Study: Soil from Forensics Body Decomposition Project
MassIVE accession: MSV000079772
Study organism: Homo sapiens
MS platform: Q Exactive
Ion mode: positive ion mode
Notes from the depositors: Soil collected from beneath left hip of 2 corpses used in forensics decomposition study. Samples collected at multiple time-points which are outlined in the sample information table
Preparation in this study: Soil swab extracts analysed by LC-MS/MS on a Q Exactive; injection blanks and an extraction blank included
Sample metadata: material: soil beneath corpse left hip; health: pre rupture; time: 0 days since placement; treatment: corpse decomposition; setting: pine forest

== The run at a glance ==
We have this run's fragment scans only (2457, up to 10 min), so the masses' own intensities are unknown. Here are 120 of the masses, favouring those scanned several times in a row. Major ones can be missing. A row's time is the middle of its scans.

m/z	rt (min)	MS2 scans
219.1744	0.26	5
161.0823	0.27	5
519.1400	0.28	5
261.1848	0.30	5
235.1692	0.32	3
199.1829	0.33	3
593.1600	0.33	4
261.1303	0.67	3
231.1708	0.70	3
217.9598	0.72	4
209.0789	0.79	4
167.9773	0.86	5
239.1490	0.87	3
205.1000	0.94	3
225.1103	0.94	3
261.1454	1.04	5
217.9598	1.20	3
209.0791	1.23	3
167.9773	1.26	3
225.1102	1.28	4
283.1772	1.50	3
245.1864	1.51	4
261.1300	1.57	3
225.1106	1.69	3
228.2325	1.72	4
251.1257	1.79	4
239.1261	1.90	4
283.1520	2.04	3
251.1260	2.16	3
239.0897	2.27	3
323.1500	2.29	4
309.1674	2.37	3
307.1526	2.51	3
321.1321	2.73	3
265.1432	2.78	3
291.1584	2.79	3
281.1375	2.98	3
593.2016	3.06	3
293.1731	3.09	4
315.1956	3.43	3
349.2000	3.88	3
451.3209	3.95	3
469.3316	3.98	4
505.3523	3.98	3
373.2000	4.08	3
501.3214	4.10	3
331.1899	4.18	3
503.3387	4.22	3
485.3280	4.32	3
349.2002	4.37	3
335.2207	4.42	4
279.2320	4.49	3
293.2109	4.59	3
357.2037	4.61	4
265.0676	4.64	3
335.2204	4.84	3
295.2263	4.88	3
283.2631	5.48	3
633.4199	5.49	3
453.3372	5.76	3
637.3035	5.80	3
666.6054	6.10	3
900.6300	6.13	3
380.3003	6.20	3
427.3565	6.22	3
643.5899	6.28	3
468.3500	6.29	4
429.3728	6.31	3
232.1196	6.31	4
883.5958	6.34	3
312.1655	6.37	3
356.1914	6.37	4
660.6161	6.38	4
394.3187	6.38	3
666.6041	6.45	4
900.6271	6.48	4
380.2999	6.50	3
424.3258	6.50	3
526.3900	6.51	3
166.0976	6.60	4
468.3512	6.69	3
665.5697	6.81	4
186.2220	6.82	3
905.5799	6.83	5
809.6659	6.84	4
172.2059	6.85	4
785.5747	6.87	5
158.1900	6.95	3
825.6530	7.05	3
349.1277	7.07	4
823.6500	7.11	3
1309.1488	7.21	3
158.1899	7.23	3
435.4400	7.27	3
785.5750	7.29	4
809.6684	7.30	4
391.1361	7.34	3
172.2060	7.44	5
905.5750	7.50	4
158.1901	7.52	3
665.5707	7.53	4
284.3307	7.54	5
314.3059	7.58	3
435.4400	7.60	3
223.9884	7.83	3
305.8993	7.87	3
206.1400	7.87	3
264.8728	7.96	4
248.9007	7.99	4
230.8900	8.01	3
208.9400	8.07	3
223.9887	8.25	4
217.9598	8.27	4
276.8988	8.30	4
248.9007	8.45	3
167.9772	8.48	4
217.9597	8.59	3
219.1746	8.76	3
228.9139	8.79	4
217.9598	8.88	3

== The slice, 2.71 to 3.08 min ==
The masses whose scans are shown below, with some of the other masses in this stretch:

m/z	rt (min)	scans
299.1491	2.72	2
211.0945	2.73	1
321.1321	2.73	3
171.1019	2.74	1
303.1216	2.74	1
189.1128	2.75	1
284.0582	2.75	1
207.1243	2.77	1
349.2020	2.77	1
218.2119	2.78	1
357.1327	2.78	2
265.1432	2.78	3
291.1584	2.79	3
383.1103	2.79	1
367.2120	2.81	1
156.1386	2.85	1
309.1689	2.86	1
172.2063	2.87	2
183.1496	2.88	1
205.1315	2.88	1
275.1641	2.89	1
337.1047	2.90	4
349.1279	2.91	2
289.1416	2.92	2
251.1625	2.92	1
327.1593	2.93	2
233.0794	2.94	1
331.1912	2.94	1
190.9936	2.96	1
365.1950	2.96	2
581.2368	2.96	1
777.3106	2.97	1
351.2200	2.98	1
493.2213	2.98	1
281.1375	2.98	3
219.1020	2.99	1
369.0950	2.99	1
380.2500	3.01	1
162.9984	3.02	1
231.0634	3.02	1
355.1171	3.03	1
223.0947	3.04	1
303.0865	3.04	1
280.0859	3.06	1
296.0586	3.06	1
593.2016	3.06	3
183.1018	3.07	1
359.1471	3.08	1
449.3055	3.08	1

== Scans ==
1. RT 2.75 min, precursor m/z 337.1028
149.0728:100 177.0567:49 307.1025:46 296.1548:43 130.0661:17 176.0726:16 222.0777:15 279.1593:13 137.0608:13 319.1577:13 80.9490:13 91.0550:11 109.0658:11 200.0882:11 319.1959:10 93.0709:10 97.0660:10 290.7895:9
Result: By mass alone: 130.0661 C9H8N+, 109.0658 C7H9O+, 97.0660 C6H9O+, 93.0709 C7H9+, 91.0550 C7H7+. Often a marker: 130.0661 (indole methylene); isomers are possible.

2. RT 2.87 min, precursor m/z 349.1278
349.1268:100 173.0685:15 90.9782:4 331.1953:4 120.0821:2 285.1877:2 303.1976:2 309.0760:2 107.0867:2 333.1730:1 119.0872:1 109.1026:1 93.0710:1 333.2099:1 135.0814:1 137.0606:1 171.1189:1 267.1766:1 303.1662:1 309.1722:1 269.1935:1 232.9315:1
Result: By mass alone: 135.0814 C9H11O+, 107.0867 C8H11+, 93.0710 C7H9+.

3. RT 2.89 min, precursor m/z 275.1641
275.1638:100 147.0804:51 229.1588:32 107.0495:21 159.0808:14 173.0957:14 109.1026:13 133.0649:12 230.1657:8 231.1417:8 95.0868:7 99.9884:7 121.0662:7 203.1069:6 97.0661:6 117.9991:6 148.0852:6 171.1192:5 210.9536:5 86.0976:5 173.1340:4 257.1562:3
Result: Ion formula C17H23O3+; adduct and structure open. Confidence 1.00. Likely class: Prenol lipids.
Annotated peaks:
  275.1638: precursor
  230.1657: C16H22O+•
  229.1588: C16H21O+ (loss of CH2O2)
  203.1069: C13H15O2+ (loss of C4H8O)
  173.0957: C12H13O+ (loss of C5H10O2)
  159.0808: C11H11O+ (loss of C6H12O2)
  147.0804: C10H11O+ (loss of C7H12O2)
  133.0649: C9H9O+ (loss of C8H14O2)
  107.0495: C7H7O+ (loss of C10H16O2)
  97.0661: C6H9O+ (loss of C11H14O2)
  95.0868: C7H11+ (loss of C10H12O3)

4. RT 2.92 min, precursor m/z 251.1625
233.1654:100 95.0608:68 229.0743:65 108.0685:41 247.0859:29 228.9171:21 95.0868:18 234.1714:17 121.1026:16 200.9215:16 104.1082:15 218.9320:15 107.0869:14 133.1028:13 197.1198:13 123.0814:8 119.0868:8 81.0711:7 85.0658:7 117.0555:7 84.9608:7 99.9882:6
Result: By mass alone: 104.1082 C5H14NO+, 95.0868 C7H11+, 85.0658 C5H9O+, 81.0711 C6H9+. Often a marker: 104.1082 (choline); isomers are possible.

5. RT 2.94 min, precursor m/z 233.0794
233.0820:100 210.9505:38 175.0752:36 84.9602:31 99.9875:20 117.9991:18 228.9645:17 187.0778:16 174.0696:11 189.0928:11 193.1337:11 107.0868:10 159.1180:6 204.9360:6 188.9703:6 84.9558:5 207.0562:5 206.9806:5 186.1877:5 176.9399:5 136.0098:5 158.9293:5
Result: Ion formula probably C13H13O4+. This spectrum alone may not be enough to confirm it.

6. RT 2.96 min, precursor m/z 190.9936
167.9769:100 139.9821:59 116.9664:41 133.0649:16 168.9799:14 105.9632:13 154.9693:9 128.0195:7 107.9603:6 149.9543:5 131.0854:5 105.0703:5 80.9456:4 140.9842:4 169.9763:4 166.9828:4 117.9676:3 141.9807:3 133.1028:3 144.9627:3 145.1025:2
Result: Likely inorganic or metal-containing ion. Confidence 0.80.

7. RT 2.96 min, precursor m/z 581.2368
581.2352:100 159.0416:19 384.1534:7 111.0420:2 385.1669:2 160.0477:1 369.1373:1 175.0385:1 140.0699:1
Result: [M+Na]+ of C30H38O10; best candidate, uncertain: COc1cc(CC(CO)C(CO)Cc2ccc(OC(CO)C(O)c3ccc(O)c(OC)c3)c(OC)c2)ccc1O. Confidence 0.52. Likely class: Dibenzylbutane lignans.
Chance of each structure for C30H38O10 [M+Na]+:
  COc1cc(CC(CO)C(CO)Cc2ccc(OC(CO)C(O)c3ccc(O)c(OC)c3)c(OC)c2)ccc1O: 0.52
  something else: 0.48
Annotated peaks:
  581.2352: precursor
  385.1669: C22H25O6+ (loss of C8H13NaO4)
  384.1534: C20H25NaO6+•
  159.0416: C8H8NaO2+
  111.0420: C4H8NaO2+

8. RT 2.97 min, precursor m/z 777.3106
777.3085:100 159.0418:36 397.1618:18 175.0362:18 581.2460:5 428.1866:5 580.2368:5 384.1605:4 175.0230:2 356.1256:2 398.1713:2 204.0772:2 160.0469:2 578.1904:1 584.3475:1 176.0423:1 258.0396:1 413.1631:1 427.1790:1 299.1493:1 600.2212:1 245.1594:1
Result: Likely formula C40H50O14 ([M+Na]+, ion C40H50NaO14+). This scan alone may not settle the call. Confidence 0.76.
Chance of each structure for C40H50O14 [M+Na]+:
  COc1cc(C(O)C(CO)Oc2ccc(CC(CO)C(CO)Cc3ccc(OC(CO)C(O)c4ccc(O)c(OC)c4)c(OC)c3)cc2OC)ccc1O: 0.32
  something else: 0.68
Annotated peaks:
  777.3085: precursor
  175.0362: C8H8NaO3+
  175.0230: C6H7O6+
  159.0418: C8H8NaO2+

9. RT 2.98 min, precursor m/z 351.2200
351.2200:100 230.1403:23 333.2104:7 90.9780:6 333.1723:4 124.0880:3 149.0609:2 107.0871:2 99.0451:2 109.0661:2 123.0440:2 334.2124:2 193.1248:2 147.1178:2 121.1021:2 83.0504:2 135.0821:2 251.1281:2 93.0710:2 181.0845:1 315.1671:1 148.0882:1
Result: Formula candidates: C20H32ClN2O+, score 0.19; C19H32N2O2P+, score 0.12. Neutral losses: H2O to 333.2104. By mass alone: 147.1178 C11H15+, 99.0451 C5H7O2+, 93.0710 C7H9+, 83.0504 C5H7O+.

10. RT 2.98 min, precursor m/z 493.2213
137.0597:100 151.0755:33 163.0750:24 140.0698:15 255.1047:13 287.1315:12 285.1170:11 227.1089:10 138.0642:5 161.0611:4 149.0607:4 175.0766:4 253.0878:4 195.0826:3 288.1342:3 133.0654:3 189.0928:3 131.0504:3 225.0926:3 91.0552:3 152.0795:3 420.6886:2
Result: Ion formula probably C29H33O7+. Confidence 0.81.
Annotated peaks:
  163.0750: C10H11O2+
  161.0611: C10H9O2+
  151.0755: C9H11O2+
  137.0597: C8H9O2+

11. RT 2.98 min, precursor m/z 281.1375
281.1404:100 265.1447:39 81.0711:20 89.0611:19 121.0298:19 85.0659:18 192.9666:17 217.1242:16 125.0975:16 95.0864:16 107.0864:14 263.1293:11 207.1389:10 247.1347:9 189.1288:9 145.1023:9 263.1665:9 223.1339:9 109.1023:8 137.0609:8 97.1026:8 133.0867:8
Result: Ion formula C15H21O5+; adduct and structure open. Confidence 0.97.
Annotated peaks:
  281.1404: precursor
  263.1293: C15H19O4+ (loss of H2O)
  223.1339: C13H19O3+ (loss of C2H2O2)
  207.1389: C13H19O2+ (loss of C2H2O3)
  189.1288: C13H17O+ (loss of C2H4O4)
  145.1023: C11H13+ (loss of C4H8O5)
  137.0609: C8H9O2+ (loss of C7H12O3)
  109.1023: C8H13+ (loss of C7H8O5)
  107.0864: C8H11+ (loss of C7H10O5)
  95.0864: C7H11+ (loss of C8H10O5)
  85.0659: C5H9O+ (loss of C10H12O4)
  81.0711: C6H9+

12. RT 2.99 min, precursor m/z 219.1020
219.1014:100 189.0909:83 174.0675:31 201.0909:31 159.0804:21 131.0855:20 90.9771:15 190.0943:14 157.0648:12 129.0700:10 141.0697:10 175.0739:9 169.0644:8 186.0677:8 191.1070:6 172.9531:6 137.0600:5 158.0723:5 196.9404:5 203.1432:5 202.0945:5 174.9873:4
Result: Ion formula C13H15O3+; adduct and structure open. Confidence 1.00.
Annotated peaks:
  219.1014: precursor
  201.0909: C13H13O2+ (loss of H2O)
  191.1070: C12H15O2+ (loss of CO)
  189.0909: C12H13O2+ (loss of CH2O)
  174.0675: C11H10O2+•
  169.0644: C12H9O+
  159.0804: C11H11O+ (loss of C2H4O2)
  157.0648: C11H9O+ (loss of C2H6O2)
  141.0697: C11H9+ (loss of C2H6O3)
  137.0600: C8H9O2+ (loss of C5H6O)
  131.0855: C10H11+ (loss of C3H4O3)
  129.0700: C10H9+ (loss of C3H6O3)

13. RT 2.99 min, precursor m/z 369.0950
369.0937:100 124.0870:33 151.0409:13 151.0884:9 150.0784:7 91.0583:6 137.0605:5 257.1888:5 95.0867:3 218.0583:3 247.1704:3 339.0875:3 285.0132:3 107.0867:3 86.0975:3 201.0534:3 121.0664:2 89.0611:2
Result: By mass alone: 107.0867 C8H11+, 95.0867 C7H11+, 86.0975 C5H12N+.

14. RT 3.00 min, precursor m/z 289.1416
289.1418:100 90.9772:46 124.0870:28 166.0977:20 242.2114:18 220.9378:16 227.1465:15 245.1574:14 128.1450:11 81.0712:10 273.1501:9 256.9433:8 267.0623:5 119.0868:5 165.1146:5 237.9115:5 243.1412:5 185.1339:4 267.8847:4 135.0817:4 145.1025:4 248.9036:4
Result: Ion formula probably C15H22NaO4+. This scan alone may not settle the call.

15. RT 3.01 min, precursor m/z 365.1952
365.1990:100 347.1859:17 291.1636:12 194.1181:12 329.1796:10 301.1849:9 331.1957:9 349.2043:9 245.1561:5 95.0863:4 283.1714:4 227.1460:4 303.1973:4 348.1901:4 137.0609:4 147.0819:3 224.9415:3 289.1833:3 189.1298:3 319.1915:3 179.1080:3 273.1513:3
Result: Ion formula C20H29O6+; adduct and structure open.

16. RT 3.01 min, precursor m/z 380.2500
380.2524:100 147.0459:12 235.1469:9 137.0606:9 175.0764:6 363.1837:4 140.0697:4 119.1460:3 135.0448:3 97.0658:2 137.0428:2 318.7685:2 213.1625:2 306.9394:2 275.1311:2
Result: Ion formula probably C18H35N3NaO4+. Another ion of the same compound would help confirm this. Confidence 0.60.
Annotated peaks:
  380.2524: precursor
  175.0764: C11H11O2+
  140.0697: C7H10NO2+
  137.0606: C8H9O2+
  135.0448: C8H7O2+
  97.0658: C6H9O+

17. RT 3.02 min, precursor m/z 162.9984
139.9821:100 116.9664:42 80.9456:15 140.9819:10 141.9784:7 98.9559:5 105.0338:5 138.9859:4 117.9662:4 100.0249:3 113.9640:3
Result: Likely inorganic or metal-containing ion. Confidence 0.80.

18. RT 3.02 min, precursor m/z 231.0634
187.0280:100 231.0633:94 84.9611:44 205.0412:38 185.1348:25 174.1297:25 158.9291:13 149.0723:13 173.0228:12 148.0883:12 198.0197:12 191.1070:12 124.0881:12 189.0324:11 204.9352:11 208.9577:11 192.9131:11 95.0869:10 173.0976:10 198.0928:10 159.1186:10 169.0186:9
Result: Unknown.

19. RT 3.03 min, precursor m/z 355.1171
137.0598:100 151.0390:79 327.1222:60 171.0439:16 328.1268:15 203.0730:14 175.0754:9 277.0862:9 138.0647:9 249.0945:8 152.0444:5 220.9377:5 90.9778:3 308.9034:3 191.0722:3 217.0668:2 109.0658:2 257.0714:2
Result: Ion formula C20H19O6+; adduct and structure open. Confidence 1.00.
Chance of each structure:
  COc1cc(C2Oc3c(OC)cc(C=CC=O)cc3C2C=O)ccc1O as [M+H]+: 0.20
  COc1cc(C=C(C=O)C(C=O)=Cc2ccc(O)c(OC)c2)ccc1O as [M+H]+: 0.08
  COc1cc(C2OC(=O)C3C(c4ccc(O)c(OC)c4)OCC23)ccc1O as [M+H-H2O]+: 0.04
  COc1cc(C(=O)C2COCC2C(=O)c2ccc(O)c(OC)c2)ccc1O as [M+H-H2O]+: 0.03
  Preussidone, COc1cc(C2=CC(=O)C(C)(c3ccc(O)c(OC)c3)C2=O)ccc1O as [M+H]+: 0.03
  something else: 0.62
Annotated peaks:
  327.1222: C19H19O5+ (loss of CO)
  277.0862: C18H13O3+ (loss of C2H6O3)
  175.0754: C11H11O2+ (loss of C9H8O4)
  171.0439: C11H7O2+ (loss of C9H12O4)
  151.0390: C8H7O3+
  137.0598: C8H9O2+

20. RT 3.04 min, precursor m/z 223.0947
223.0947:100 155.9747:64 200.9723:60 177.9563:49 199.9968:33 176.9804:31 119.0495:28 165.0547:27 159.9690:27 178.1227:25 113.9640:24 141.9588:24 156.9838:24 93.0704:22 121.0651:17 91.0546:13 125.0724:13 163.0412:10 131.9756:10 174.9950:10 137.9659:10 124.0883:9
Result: Ion formula probably C12H15O4+. This spectrum alone may not be enough to confirm it. Some main peaks are unassigned, so the spectrum may be mixed.

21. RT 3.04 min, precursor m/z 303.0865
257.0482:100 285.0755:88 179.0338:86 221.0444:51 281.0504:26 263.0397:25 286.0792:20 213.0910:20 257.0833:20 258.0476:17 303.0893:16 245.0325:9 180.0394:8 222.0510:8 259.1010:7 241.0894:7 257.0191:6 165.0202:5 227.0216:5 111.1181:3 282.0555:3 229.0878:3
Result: Ion formula probably C16H15O6+. Another ion of the same compound would help confirm this. Confidence 0.65.
Annotated peaks:
  303.0893: precursor
  285.0755: C16H13O5+ (loss of H2O)
  221.0444: C11H9O5+ (loss of C5H6O)
  213.0910: C14H13O2+ (loss of C2H2O4)
  179.0338: C9H7O4+ (loss of C7H8O2)

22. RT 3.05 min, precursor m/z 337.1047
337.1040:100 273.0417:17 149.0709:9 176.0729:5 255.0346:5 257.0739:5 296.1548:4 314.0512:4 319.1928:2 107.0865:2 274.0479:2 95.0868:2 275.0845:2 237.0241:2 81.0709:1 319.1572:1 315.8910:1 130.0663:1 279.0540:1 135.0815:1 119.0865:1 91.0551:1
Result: Ion formula probably C18H18NaO5+. This spectrum alone may not be enough to confirm it.

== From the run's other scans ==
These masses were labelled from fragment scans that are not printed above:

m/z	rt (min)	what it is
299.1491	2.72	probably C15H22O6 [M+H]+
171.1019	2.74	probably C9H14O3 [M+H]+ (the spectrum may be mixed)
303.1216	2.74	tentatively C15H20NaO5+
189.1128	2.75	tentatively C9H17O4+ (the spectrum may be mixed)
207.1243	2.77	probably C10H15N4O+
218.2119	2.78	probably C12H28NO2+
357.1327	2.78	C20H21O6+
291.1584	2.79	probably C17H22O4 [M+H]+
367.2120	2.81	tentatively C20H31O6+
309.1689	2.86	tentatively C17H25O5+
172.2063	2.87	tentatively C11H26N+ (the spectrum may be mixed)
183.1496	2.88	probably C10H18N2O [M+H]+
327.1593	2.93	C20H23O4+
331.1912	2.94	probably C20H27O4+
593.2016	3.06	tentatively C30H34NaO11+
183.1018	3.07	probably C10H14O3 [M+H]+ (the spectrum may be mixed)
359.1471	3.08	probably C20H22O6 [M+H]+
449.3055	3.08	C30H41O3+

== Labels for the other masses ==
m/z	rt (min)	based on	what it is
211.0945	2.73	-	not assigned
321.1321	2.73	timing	probably [M+Na]+ of the molecule that gives 299.1491 (C15H22O6)
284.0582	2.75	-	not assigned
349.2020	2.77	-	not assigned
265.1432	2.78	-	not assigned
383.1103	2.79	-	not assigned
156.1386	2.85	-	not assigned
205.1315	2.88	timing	probably [M+Na]+ of the molecule that gives 183.1496 (C10H18N2O)
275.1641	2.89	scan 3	C17H23O3+
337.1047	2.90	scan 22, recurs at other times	tentatively C18H18NaO5+ (perhaps background, or a peak's tail)
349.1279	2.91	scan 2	not assigned
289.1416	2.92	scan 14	tentatively C15H22NaO4+
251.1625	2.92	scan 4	not assigned
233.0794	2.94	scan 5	tentatively C13H13O4+
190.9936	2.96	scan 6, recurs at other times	probably an inorganic or metal-containing ion (perhaps background, or a peak's tail)
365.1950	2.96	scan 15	probably C20H29O6+
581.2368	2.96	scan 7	tentatively COc1cc(CC(CO)C(CO)Cc2ccc(OC(CO)C(O)c3ccc(O)c(OC)c3)c(OC)c2)ccc1O, C30H38O10 [M+Na]+
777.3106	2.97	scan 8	probably C40H50O14 [M+Na]+
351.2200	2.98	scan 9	not assigned
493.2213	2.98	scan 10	tentatively C29H33O7+
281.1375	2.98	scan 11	C15H21O5+
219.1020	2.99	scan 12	C13H15O3+
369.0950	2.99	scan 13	not assigned
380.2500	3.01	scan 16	tentatively C18H35N3NaO4+
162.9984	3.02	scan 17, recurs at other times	probably an inorganic or metal-containing ion (perhaps background, or a peak's tail)
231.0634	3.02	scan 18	not assigned
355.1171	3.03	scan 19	C20H19O6+
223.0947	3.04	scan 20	tentatively C12H15O4+ (the spectrum may be mixed)
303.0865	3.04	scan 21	tentatively C16H15O6+
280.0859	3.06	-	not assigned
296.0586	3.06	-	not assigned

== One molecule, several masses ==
- At 2.72 min, 2 masses probably come from one molecule, C15H22O6: 299.1491 [M+H]+ and 321.1321 [M+Na]+.
- At 2.88 min, 2 masses probably come from one molecule, C10H18N2O: 183.1496 [M+H]+ and 205.1315 [M+Na]+.